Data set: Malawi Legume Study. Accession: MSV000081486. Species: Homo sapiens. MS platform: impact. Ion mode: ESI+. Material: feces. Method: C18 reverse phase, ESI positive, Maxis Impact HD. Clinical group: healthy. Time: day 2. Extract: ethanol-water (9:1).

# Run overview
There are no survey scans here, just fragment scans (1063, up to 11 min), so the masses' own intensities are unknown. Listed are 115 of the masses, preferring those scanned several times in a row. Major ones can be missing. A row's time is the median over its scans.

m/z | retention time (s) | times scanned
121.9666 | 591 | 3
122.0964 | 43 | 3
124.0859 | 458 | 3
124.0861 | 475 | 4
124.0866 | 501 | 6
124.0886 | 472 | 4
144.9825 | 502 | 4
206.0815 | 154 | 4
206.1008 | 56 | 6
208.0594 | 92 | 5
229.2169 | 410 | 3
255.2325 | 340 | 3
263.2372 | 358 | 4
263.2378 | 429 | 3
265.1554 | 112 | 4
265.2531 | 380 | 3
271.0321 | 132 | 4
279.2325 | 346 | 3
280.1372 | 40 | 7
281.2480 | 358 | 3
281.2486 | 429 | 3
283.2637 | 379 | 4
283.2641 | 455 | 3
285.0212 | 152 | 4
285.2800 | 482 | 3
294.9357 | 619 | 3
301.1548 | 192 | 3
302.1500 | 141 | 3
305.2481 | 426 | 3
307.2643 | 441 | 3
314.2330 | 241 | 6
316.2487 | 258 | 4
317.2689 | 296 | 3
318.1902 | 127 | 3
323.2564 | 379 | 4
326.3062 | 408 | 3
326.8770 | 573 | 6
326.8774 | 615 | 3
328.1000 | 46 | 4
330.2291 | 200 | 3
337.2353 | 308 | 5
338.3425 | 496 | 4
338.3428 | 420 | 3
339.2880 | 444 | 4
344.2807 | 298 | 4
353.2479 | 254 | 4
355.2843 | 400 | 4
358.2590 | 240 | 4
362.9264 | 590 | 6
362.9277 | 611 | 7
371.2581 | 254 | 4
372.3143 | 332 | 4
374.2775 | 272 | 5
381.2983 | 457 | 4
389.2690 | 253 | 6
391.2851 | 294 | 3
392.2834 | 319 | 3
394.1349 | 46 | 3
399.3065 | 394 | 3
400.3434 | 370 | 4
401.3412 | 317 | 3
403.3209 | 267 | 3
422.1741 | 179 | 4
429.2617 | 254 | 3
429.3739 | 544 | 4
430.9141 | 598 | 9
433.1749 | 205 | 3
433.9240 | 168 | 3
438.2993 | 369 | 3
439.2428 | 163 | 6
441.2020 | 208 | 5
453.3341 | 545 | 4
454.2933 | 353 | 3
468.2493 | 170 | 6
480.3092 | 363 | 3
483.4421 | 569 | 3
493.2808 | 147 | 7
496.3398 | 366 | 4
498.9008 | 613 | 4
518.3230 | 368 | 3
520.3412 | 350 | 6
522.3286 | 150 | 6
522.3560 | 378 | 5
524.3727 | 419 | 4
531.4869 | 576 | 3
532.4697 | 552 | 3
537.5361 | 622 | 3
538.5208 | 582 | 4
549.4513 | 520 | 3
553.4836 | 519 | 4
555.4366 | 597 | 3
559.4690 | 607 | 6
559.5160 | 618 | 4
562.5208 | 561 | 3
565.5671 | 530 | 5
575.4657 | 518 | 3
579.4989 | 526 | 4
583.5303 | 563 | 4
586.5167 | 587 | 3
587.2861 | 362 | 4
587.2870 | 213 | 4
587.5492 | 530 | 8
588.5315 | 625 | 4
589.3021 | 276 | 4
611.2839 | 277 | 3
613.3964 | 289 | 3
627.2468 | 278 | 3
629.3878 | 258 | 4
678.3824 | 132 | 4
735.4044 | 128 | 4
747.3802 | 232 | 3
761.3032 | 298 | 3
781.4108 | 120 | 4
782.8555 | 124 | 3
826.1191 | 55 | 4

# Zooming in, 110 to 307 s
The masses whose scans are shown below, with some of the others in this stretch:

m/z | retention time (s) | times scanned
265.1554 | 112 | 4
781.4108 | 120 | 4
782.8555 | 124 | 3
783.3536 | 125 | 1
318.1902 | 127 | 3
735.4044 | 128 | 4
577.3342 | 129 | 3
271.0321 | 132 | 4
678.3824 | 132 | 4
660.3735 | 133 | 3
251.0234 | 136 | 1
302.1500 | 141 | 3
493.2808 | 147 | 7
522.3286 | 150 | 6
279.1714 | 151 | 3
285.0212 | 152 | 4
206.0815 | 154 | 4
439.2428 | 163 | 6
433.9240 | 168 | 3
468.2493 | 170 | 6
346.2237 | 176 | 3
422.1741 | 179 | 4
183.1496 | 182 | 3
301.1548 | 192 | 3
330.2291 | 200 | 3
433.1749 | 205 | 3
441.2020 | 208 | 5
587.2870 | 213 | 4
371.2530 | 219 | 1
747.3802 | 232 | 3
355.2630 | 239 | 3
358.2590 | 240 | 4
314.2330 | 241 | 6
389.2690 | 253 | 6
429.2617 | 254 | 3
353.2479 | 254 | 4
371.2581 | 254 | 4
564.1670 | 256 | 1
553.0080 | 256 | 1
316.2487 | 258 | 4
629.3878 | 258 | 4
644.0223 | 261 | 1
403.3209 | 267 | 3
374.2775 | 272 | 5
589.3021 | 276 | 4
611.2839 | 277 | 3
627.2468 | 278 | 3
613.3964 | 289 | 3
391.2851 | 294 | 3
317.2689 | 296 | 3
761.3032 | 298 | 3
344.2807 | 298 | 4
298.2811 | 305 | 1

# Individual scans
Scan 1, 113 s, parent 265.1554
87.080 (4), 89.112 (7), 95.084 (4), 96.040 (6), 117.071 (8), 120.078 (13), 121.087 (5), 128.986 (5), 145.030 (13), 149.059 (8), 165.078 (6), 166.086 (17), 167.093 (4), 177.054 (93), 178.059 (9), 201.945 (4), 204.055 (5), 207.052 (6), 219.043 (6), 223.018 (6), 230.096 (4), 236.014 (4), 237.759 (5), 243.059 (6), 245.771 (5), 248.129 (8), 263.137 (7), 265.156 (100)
Ion C14H21N2O3+, likely [M+H]+ of C14H20N2O3; structure open.
Chance of each structure for C14H20N2O3 [M+H]+: 45% Feruloylputrescine, COc1cc(C=CC(=O)NCCCCN)ccc1O | 5% COc1ccc(C=CC(=O)NCCCCN)cc1O | 50% something else
Assigned peaks: 95.084: C7H11+ | 117.071: C9H9+ | 121.087: C5H13O3+ | 149.059: C9H9O2+ | 166.086: C9H12NO2+ (C5H9NO lost) | 177.054: C10H9O3+ (C4H12N2 lost) | 248.129: C14H18NO3+ (NH3 lost) | 265.156: C14H21N2O3+ precursor

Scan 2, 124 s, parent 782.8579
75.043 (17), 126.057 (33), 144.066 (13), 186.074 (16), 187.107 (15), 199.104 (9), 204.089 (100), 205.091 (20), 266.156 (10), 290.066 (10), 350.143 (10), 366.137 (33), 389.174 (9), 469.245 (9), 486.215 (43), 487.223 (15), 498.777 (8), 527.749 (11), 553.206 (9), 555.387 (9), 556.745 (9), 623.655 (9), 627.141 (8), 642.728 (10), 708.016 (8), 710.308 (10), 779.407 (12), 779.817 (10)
Low-mass fragments fit 144.066 C6H10NO3+, 75.043 C3H7O2+.

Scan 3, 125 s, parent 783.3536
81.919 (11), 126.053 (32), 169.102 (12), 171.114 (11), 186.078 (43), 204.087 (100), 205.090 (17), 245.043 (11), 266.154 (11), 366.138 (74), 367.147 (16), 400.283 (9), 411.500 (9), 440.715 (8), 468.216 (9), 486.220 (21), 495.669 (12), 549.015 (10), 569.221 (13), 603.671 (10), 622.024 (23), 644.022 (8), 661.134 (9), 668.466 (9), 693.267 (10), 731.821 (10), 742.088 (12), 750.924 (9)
Low-mass fragments fit 169.102 C13H13+.

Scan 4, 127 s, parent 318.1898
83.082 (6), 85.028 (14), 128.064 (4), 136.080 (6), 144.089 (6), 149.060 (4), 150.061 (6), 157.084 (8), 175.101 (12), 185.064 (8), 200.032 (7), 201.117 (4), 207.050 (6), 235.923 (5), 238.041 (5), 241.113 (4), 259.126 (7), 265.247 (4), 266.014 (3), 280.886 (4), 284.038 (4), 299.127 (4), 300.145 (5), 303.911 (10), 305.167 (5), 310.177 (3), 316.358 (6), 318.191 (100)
Ion formula C15H28NO6+; adduct and structure open. A better scan would help confirm this.

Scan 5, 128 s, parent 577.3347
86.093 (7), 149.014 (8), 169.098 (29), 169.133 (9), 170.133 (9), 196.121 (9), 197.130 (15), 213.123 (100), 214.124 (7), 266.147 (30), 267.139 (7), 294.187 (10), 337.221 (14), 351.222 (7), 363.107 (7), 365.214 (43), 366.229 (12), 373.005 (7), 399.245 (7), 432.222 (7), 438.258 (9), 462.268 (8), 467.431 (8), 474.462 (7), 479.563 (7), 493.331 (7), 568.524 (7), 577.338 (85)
Ion C28H45N6O7+, likely [M+H]+ of C28H44N6O7; structure open. A better scan would help confirm this.
Chance of each structure for C28H44N6O7 [M+H]+: 17% CC(N)C(=O)N1CCCC1C(=O)N1CCCC1C(=O)NC(C(=O)N1CCCC1C(=O)N1CCCC1C(=O)O)C(C)C (in silico) | 83% something else
Assigned peaks: 169.098: C8H13N2O2+ | 169.133: C9H17N2O+ | 197.130: C10H17N2O2+ | 213.123: C10H17N2O3+ | 266.147: C8H20N5O5+ | 267.139: C18H19O2+ | 294.187: C20H24NO+ | 351.222: C14H31N4O6+ | 363.107: C14H15N6O6+ | 432.222: C21H30N5O5+ | 438.258: C22H36N3O6+ | 462.268: C23H36N5O5+ | 577.338: C28H45N6O7+ precursor

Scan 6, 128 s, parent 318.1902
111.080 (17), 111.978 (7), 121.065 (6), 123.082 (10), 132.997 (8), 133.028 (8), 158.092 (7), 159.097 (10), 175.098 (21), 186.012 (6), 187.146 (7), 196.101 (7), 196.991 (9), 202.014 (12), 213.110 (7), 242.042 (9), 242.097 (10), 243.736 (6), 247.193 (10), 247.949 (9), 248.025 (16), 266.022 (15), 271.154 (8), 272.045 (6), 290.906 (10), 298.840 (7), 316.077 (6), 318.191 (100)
Ion formula C15H28NO6+; adduct and structure open. A better scan would help confirm this.

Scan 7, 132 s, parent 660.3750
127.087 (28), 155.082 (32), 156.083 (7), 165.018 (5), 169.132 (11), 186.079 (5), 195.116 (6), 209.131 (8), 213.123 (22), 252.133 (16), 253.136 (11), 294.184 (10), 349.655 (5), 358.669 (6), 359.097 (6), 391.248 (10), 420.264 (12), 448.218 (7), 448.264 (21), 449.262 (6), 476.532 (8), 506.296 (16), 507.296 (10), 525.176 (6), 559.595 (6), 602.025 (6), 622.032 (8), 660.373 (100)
Ion C32H50N7O8+, likely [M+H]+ of C32H49N7O8; structure open. A better scan would help confirm this.
Chance of each structure for C32H49N7O8 [M+H]+: 12% CC(C)C(NC(=O)C1CCCN1C(=O)C1CCCN1C(=O)C1CCCN1C(=O)CN)C(=O)N1CCCC1C(=O)N1CCCC1C(=O)O (in silico) | 88% something else
Assigned peaks: 127.087: C6H11N2O+ | 155.082: C7H11N2O2+ | 165.018: C8H5O4+ | 195.116: C15H15+ | 209.131: C16H17+ | 213.123: C10H17N2O3+ | 294.184: C20H24NO+ | 420.264: C26H34N3O2+ | 660.373: C32H50N7O8+ precursor

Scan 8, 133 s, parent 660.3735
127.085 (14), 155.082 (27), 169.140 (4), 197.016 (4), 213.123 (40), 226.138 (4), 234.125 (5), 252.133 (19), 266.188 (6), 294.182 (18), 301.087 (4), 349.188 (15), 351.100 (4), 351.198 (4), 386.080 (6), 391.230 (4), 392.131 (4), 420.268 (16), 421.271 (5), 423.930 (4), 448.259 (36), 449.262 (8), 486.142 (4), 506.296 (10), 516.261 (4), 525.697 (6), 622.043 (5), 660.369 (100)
Ion C32H50N7O8+, likely [M+H]+ of C32H49N7O8; structure open. A better scan would help confirm this.
Chance of each structure for C32H49N7O8 [M+H]+: 12% CC(C)C(NC(=O)C1CCCN1C(=O)C1CCCN1C(=O)C1CCCN1C(=O)CN)C(=O)N1CCCC1C(=O)N1CCCC1C(=O)O (in silico) | 88% something else
Assigned peaks: 155.082: C7H11N2O2+ | 213.123: C10H17N2O3+ | 294.182: C15H24N3O3+ | 660.369: C32H50N7O8+ precursor

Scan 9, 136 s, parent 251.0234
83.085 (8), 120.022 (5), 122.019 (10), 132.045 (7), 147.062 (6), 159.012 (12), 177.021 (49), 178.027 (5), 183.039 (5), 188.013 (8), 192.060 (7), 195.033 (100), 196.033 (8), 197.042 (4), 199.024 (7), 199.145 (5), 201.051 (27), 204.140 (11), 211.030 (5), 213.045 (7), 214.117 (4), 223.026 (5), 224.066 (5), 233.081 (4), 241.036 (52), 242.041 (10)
Reads as calcium adduct ion (CaC10H11O5+). A better scan would help confirm this.

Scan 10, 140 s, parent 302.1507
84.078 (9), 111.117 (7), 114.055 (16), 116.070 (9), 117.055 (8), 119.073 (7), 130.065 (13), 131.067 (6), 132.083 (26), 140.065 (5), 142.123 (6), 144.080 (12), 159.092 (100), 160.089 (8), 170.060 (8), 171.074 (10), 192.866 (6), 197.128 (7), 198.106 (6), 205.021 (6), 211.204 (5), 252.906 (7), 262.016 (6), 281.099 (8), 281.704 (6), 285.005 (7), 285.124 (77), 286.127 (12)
[M+H]+ of C16H19N3O3; a weak lead is trp-pro, NC(Cc1c[nH]c2ccccc12)C(=O)N1CCCC1C(=O)O or something close to it. Likely class: Carboxylic acids and derivatives.
Assigned peaks: 111.117: C8H15+ | 114.055: C5H8NO2+ | 116.070: C5H10NO2+ | 117.055: C5H9O3+ | 130.065: C9H8N+ | 142.123: C8H16NO+ | 144.080: C10H10N+ | 159.092: C10H11N2+ | 170.060: C11H8NO+ | 197.128: C10H17N2O2+ | 285.124: C16H17N2O3+ (NH3 lost)

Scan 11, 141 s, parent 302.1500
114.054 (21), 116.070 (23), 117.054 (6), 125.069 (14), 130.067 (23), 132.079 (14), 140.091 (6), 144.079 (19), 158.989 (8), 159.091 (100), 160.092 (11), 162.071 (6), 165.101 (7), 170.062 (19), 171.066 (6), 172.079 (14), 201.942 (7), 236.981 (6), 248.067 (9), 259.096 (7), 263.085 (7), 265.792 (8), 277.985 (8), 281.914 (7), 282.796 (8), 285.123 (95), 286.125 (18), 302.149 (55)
[M+H]+ of C16H19N3O3; a weak lead is trp-pro, NC(Cc1c[nH]c2ccccc12)C(=O)N1CCCC1C(=O)O or something close to it. A better scan would help confirm this.
Chance of each structure for C16H19N3O3 [M+H]+: 40% trp-pro, NC(Cc1c[nH]c2ccccc12)C(=O)N1CCCC1C(=O)O | 4% NC(Cc1cc2ccccc2[nH]1)C(=O)N1CCCC1C(=O)O | 56% something else
Assigned peaks: 114.054: C5H8NO2+ | 116.070: C5H10NO2+ | 117.054: C5H9O3+ | 159.091: C10H11N2+ | 165.101: C9H13N2O+ | 285.123: C16H17N2O3+ (NH3 lost) | 302.149: C16H20N3O3+ precursor

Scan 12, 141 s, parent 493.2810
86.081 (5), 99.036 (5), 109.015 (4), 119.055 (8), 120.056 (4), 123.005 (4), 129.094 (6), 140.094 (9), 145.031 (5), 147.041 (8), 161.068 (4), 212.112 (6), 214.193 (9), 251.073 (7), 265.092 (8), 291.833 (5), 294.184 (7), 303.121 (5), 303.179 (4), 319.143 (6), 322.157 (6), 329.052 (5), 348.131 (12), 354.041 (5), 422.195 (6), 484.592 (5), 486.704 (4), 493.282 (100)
Ion C28H37N4O4+, likely [M+H]+ of C28H36N4O4; structure open. A better scan would help confirm this.
Chance of each structure for C28H36N4O4 [M+H]+: 22% O=C1C2c3cc(ccc3OC2c2ccc(O)cc2)C2CC(O)=NCCCN1CCCCNCCCN2 | 12% O=C1CC2NCCCNCCCCN(CCCN1)C(=O)C=Cc1ccc(O)c(c1)Oc1ccc2cc1 | 12% O=C1CC2NCCCNCCCCN(CCCN1)C(=O)C1c3c(cccc32)OC1c1ccc(O)cc1 | 54% something else
Assigned peaks: 120.056: C6H6N3+ | 147.041: C4H7N2O4+ | 265.092: C11H13N4O4+ | 294.184: C20H24NO+ | 303.179: C16H23N4O2+ | 319.143: C20H19N2O2+ | 493.282: C28H37N4O4+ precursor

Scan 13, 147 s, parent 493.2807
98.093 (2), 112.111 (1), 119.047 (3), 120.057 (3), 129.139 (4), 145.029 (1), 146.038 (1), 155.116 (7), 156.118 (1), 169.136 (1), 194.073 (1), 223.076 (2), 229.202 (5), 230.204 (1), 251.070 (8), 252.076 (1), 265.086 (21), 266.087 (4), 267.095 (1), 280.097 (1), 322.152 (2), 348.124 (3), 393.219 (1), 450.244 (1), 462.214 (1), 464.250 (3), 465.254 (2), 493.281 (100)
Ion C28H37N4O4+, likely [M+H]+ of C28H36N4O4; structure open.
Chance of each structure for C28H36N4O4 [M+H]+: 27% O=C1C2c3cc(ccc3OC2c2ccc(O)cc2)C2CC(O)=NCCCN1CCCCNCCCN2 | 15% O=C1CC2NCCCNCCCCN(CCCN1)C(=O)C=Cc1ccc(O)c(c1)Oc1ccc2cc1 | 14% O=C1CC2NCCCNCCCCN(CCCN1)C(=O)C1c3c(cccc32)OC1c1ccc(O)cc1 | 44% something else
Assigned peaks: 112.111: C7H14N+ | 129.139: C7H17N2+ | 145.029: C9H5O2+ | 223.076: C15H11O2+ | 229.202: C11H25N4O+ | 251.070: C16H11O3+ | 252.076: C14H10N3O2+ | 265.086: C17H13O3+ | 280.097: C17H14NO3+ | 348.124: C21H18NO4+ | 393.219: C24H29N2O3+ | 493.281: C28H37N4O4+ precursor

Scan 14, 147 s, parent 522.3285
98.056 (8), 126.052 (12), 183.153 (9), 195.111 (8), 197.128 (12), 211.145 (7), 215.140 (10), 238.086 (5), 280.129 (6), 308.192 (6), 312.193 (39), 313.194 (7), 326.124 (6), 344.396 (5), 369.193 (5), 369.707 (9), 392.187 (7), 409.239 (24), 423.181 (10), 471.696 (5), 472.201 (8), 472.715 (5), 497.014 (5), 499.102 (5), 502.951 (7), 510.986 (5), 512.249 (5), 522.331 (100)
Ion C26H44N5O6+, likely [M+H]+ of C26H43N5O6; structure open. A better scan would help confirm this.
Chance of each structure for C26H43N5O6 [M+H]+: 8% CCC(C)C(N)C(=O)N1CCCC1C(=O)N1CCCC1C(=O)N1CCCC1C(=O)NC(C(=O)O)C(C)C (in silico) | 7% CC(C)CC(N)C(=O)N1CCCC1C(=O)N1CCCC1C(=O)N1CCCC1C(=O)NC(C(=O)O)C(C)C (in silico) | 85% something else
Assigned peaks: 197.128: C10H17N2O2+ | 211.145: C11H19N2O2+ | 215.140: C10H19N2O3+ | 238.086: C15H12NO2+ | 280.129: C13H18N3O4+ | 308.192: C11H26N5O5+ | 312.193: C15H26N3O4+ | 522.331: C26H44N5O6+ precursor

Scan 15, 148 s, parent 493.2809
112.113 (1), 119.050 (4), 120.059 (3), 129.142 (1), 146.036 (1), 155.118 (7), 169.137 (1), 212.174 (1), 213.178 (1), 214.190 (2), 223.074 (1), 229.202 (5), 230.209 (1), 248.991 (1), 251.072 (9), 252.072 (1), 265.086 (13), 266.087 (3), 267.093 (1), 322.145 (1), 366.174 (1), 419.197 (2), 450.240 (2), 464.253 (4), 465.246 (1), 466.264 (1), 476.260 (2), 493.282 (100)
[M+H]+ of C28H36N4O4; a weak lead is O=C1C2c3cc(ccc3OC2c2ccc(O)cc2)C2CC(O)=NCCCN1CCCCNCCCN2 or something close to it.
Chance of each structure for C28H36N4O4 [M+H]+: 35% O=C1C2c3cc(ccc3OC2c2ccc(O)cc2)C2CC(O)=NCCCN1CCCCNCCCN2 | 12% O=C1CC2NCCCNCCCCN(CCCN1)C(=O)C=Cc1ccc(O)c(c1)Oc1ccc2cc1 | 11% O=C1CC2NCCCNCCCCN(CCCN1)C(=O)C1c3c(cccc32)OC1c1ccc(O)cc1 | 6% O=C1CC2NCCCCNCCCN(CCCN1)C(=O)C1c3cc2ccc3OC1c1ccc(O)cc1 | 36% something else
Assigned peaks: 112.113: C7H14N+ | 119.050: C8H7O+ | 146.036: C7H4N3O+ | 155.118: C8H15N2O+ | 214.190: C11H24N3O+ | 229.202: C11H25N4O+ | 251.072: C16H11O3+ | 265.086: C17H13O3+ | 322.145: C20H20NO3+ | 419.197: C25H27N2O4+ (C3H10N2 lost) | 450.240: C26H32N3O4+ (C2H5N lost) | 464.253: C27H34N3O4+ (CH3N lost) | 465.246: C26H33N4O4+ (C2H4 lost) | 493.282: C28H37N4O4+ precursor

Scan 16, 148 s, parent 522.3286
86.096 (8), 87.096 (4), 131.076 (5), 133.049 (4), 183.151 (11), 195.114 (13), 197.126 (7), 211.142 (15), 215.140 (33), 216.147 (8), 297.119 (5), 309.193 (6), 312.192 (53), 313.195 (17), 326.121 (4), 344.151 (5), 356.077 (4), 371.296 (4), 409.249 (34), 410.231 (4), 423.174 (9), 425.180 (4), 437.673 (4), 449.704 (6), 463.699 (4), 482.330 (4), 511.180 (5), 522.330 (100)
Ion C26H44N5O6+, likely [M+H]+ of C26H43N5O6; structure open. A better scan would help confirm this.
Chance of each structure for C26H43N5O6 [M+H]+: 8% CCC(C)C(N)C(=O)N1CCCC1C(=O)N1CCCC1C(=O)N1CCCC1C(=O)NC(C(=O)O)C(C)C (in silico) | 7% CC(C)CC(N)C(=O)N1CCCC1C(=O)N1CCCC1C(=O)N1CCCC1C(=O)NC(C(=O)O)C(C)C (in silico) | 85% something else
Assigned peaks: 86.096: C5H12N+ | 133.049: C5H9O4+ | 195.114: C10H15N2O2+ | 197.126: C5H17N4O4+ | 211.142: C6H19N4O4+ | 215.140: C10H19N2O3+ | 297.119: C12H17N4O5+ | 309.193: C15H25N4O3+ | 312.192: C15H26N3O4+ | 409.249: C25H33N2O3+ | 522.330: C26H44N5O6+ precursor

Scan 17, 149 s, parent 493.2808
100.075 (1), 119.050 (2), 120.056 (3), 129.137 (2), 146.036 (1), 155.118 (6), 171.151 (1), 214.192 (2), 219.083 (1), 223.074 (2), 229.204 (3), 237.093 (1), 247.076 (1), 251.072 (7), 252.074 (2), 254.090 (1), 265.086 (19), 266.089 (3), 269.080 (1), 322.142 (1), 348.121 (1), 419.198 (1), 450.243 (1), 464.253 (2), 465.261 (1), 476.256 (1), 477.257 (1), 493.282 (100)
Ion C28H37N4O4+, likely [M+H]+ of C28H36N4O4; structure open.
Chance of each structure for C28H36N4O4 [M+H]+: 27% O=C1C2c3cc(ccc3OC2c2ccc(O)cc2)C2CC(O)=NCCCN1CCCCNCCCN2 | 15% O=C1CC2NCCCNCCCCN(CCCN1)C(=O)C=Cc1ccc(O)c(c1)Oc1ccc2cc1 | 14% O=C1CC2NCCCNCCCCN(CCCN1)C(=O)C1c3c(cccc32)OC1c1ccc(O)cc1 | 44% something else
Assigned peaks: 100.075: C5H10NO+ | 119.050: C8H7O+ | 120.056: C6H6N3+ | 129.137: C7H17N2+ | 146.036: C7H4N3O+ | 155.118: C8H15N2O+ | 214.192: C11H24N3O+ | 237.093: C16H13O2+ | 251.072: C16H11O3+ | 265.086: C17H13O3+ | 419.198: C25H27N2O4+ (C3H10N2 lost) | 464.253: C27H34N3O4+ (CH3N lost) | 476.256: C28H34N3O4+ (NH3 lost) | 493.282: C28H37N4O4+ precursor

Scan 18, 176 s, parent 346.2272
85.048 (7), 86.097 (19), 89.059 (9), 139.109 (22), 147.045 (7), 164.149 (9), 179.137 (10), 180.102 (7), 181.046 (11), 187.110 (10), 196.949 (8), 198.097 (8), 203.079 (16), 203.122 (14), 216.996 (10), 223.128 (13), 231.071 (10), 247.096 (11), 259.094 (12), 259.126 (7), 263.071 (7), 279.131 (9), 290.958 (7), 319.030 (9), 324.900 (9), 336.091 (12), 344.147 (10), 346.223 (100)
Low-mass fragments fit 89.059 C4H9O2+, 86.097 C5H12N+.

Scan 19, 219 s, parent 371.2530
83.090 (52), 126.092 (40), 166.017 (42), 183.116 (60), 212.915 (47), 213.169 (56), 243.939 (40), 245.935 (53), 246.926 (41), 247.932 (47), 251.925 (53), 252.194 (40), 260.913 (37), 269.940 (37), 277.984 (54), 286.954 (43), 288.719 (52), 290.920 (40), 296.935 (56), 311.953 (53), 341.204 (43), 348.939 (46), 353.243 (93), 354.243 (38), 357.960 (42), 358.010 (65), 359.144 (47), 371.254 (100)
Tentative composition C22H36NaO3+. A better scan would help confirm this. Some main peaks are unassigned, so the spectrum may be mixed.

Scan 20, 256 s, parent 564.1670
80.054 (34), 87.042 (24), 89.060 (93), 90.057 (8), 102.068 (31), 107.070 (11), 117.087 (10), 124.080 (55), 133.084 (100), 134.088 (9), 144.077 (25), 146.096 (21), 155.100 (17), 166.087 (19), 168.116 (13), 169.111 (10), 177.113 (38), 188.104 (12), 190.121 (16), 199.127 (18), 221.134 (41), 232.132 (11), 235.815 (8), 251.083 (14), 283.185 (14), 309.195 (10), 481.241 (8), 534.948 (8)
Low-mass fragments fit 146.096 C10H12N+, 107.070 C4H11O3+, 89.060 C4H9O2+.

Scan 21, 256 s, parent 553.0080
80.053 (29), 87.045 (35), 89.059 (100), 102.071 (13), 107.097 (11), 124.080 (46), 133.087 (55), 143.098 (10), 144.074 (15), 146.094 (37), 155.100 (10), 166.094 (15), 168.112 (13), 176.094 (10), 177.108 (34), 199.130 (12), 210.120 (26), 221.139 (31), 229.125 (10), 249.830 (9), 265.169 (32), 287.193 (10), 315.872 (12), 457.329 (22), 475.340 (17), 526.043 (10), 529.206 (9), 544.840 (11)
Low-mass fragments fit 133.087 C6H13O3+, 89.059 C4H9O2+, 87.045 C4H7O2+.

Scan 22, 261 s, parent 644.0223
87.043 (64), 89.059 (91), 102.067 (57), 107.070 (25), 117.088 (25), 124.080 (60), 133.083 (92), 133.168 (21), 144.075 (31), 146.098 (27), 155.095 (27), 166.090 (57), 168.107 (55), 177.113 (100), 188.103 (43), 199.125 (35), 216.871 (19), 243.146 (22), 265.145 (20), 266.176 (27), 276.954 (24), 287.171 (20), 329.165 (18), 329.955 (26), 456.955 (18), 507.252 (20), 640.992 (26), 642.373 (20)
Low-mass fragments fit 107.070 C4H11O3+, 89.059 C4H9O2+, 87.043 C4H7O2+.

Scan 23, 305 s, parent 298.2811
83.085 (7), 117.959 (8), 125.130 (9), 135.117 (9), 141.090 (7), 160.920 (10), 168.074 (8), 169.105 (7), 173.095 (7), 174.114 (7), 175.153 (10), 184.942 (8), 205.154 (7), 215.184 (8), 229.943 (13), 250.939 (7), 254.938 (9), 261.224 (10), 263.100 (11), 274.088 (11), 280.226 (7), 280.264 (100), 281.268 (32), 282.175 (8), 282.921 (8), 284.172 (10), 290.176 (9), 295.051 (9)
Low-mass fragments fit 83.085 C6H11+.

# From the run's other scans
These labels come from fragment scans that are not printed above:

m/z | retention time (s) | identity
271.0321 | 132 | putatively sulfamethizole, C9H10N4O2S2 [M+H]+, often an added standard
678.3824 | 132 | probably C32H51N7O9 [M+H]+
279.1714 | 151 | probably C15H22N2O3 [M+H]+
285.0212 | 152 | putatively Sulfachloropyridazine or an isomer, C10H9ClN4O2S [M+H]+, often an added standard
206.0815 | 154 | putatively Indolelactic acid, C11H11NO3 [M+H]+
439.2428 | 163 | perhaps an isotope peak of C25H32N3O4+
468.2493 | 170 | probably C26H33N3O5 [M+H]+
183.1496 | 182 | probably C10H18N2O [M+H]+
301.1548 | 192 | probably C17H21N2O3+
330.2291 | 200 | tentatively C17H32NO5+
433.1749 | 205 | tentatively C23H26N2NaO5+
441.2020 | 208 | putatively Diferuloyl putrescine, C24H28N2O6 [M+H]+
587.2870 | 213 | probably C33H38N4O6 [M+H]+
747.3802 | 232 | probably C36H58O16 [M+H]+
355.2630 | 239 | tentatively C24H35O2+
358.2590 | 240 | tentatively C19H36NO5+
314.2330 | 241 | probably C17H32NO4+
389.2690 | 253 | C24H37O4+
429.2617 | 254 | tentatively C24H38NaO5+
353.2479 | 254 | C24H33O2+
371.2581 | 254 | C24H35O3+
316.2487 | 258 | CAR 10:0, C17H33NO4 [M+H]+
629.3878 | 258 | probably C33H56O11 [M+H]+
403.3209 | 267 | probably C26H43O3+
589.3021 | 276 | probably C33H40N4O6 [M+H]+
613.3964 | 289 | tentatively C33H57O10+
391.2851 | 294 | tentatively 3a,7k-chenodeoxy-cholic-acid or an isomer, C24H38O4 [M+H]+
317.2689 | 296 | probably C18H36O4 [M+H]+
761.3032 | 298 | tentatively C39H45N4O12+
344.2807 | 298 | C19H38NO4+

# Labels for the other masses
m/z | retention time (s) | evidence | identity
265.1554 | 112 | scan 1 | probably C14H20N2O3 [M+H]+
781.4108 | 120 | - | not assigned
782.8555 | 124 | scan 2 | not assigned
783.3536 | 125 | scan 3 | not assigned
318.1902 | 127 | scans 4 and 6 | probably C15H28NO6+
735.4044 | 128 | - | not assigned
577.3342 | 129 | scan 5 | probably C28H44N6O7 [M+H]+
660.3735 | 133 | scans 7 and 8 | probably C32H49N7O8 [M+H]+
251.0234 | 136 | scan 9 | probably a calcium adduct ion
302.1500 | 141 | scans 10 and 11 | tentatively trp-pro or an isomer, C16H19N3O3 [M+H]+
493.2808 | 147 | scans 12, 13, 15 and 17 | tentatively O=C1C2c3cc(ccc3OC2c2ccc(O)cc2)C2CC(O)=NCCCN1CCCCNCCCN2 or an isomer, C28H36N4O4 [M+H]+
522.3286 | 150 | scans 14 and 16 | probably C26H43N5O6 [M+H]+
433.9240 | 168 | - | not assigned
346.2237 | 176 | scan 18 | not assigned
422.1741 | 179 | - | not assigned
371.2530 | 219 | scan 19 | tentatively C22H36NaO3+ (the spectrum may be mixed)
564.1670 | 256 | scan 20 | not assigned
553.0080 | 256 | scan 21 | not assigned
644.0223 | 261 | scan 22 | not assigned
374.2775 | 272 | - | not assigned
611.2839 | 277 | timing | probably [M+Na]+ of the molecule that gives 589.3021 (C33H40N4O6)
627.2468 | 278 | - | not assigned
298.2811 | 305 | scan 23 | not assigned

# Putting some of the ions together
- At 276 s, 2 masses probably come from one molecule, C33H40N4O6: 589.3021 [M+H]+ and 611.2839 [M+Na]+.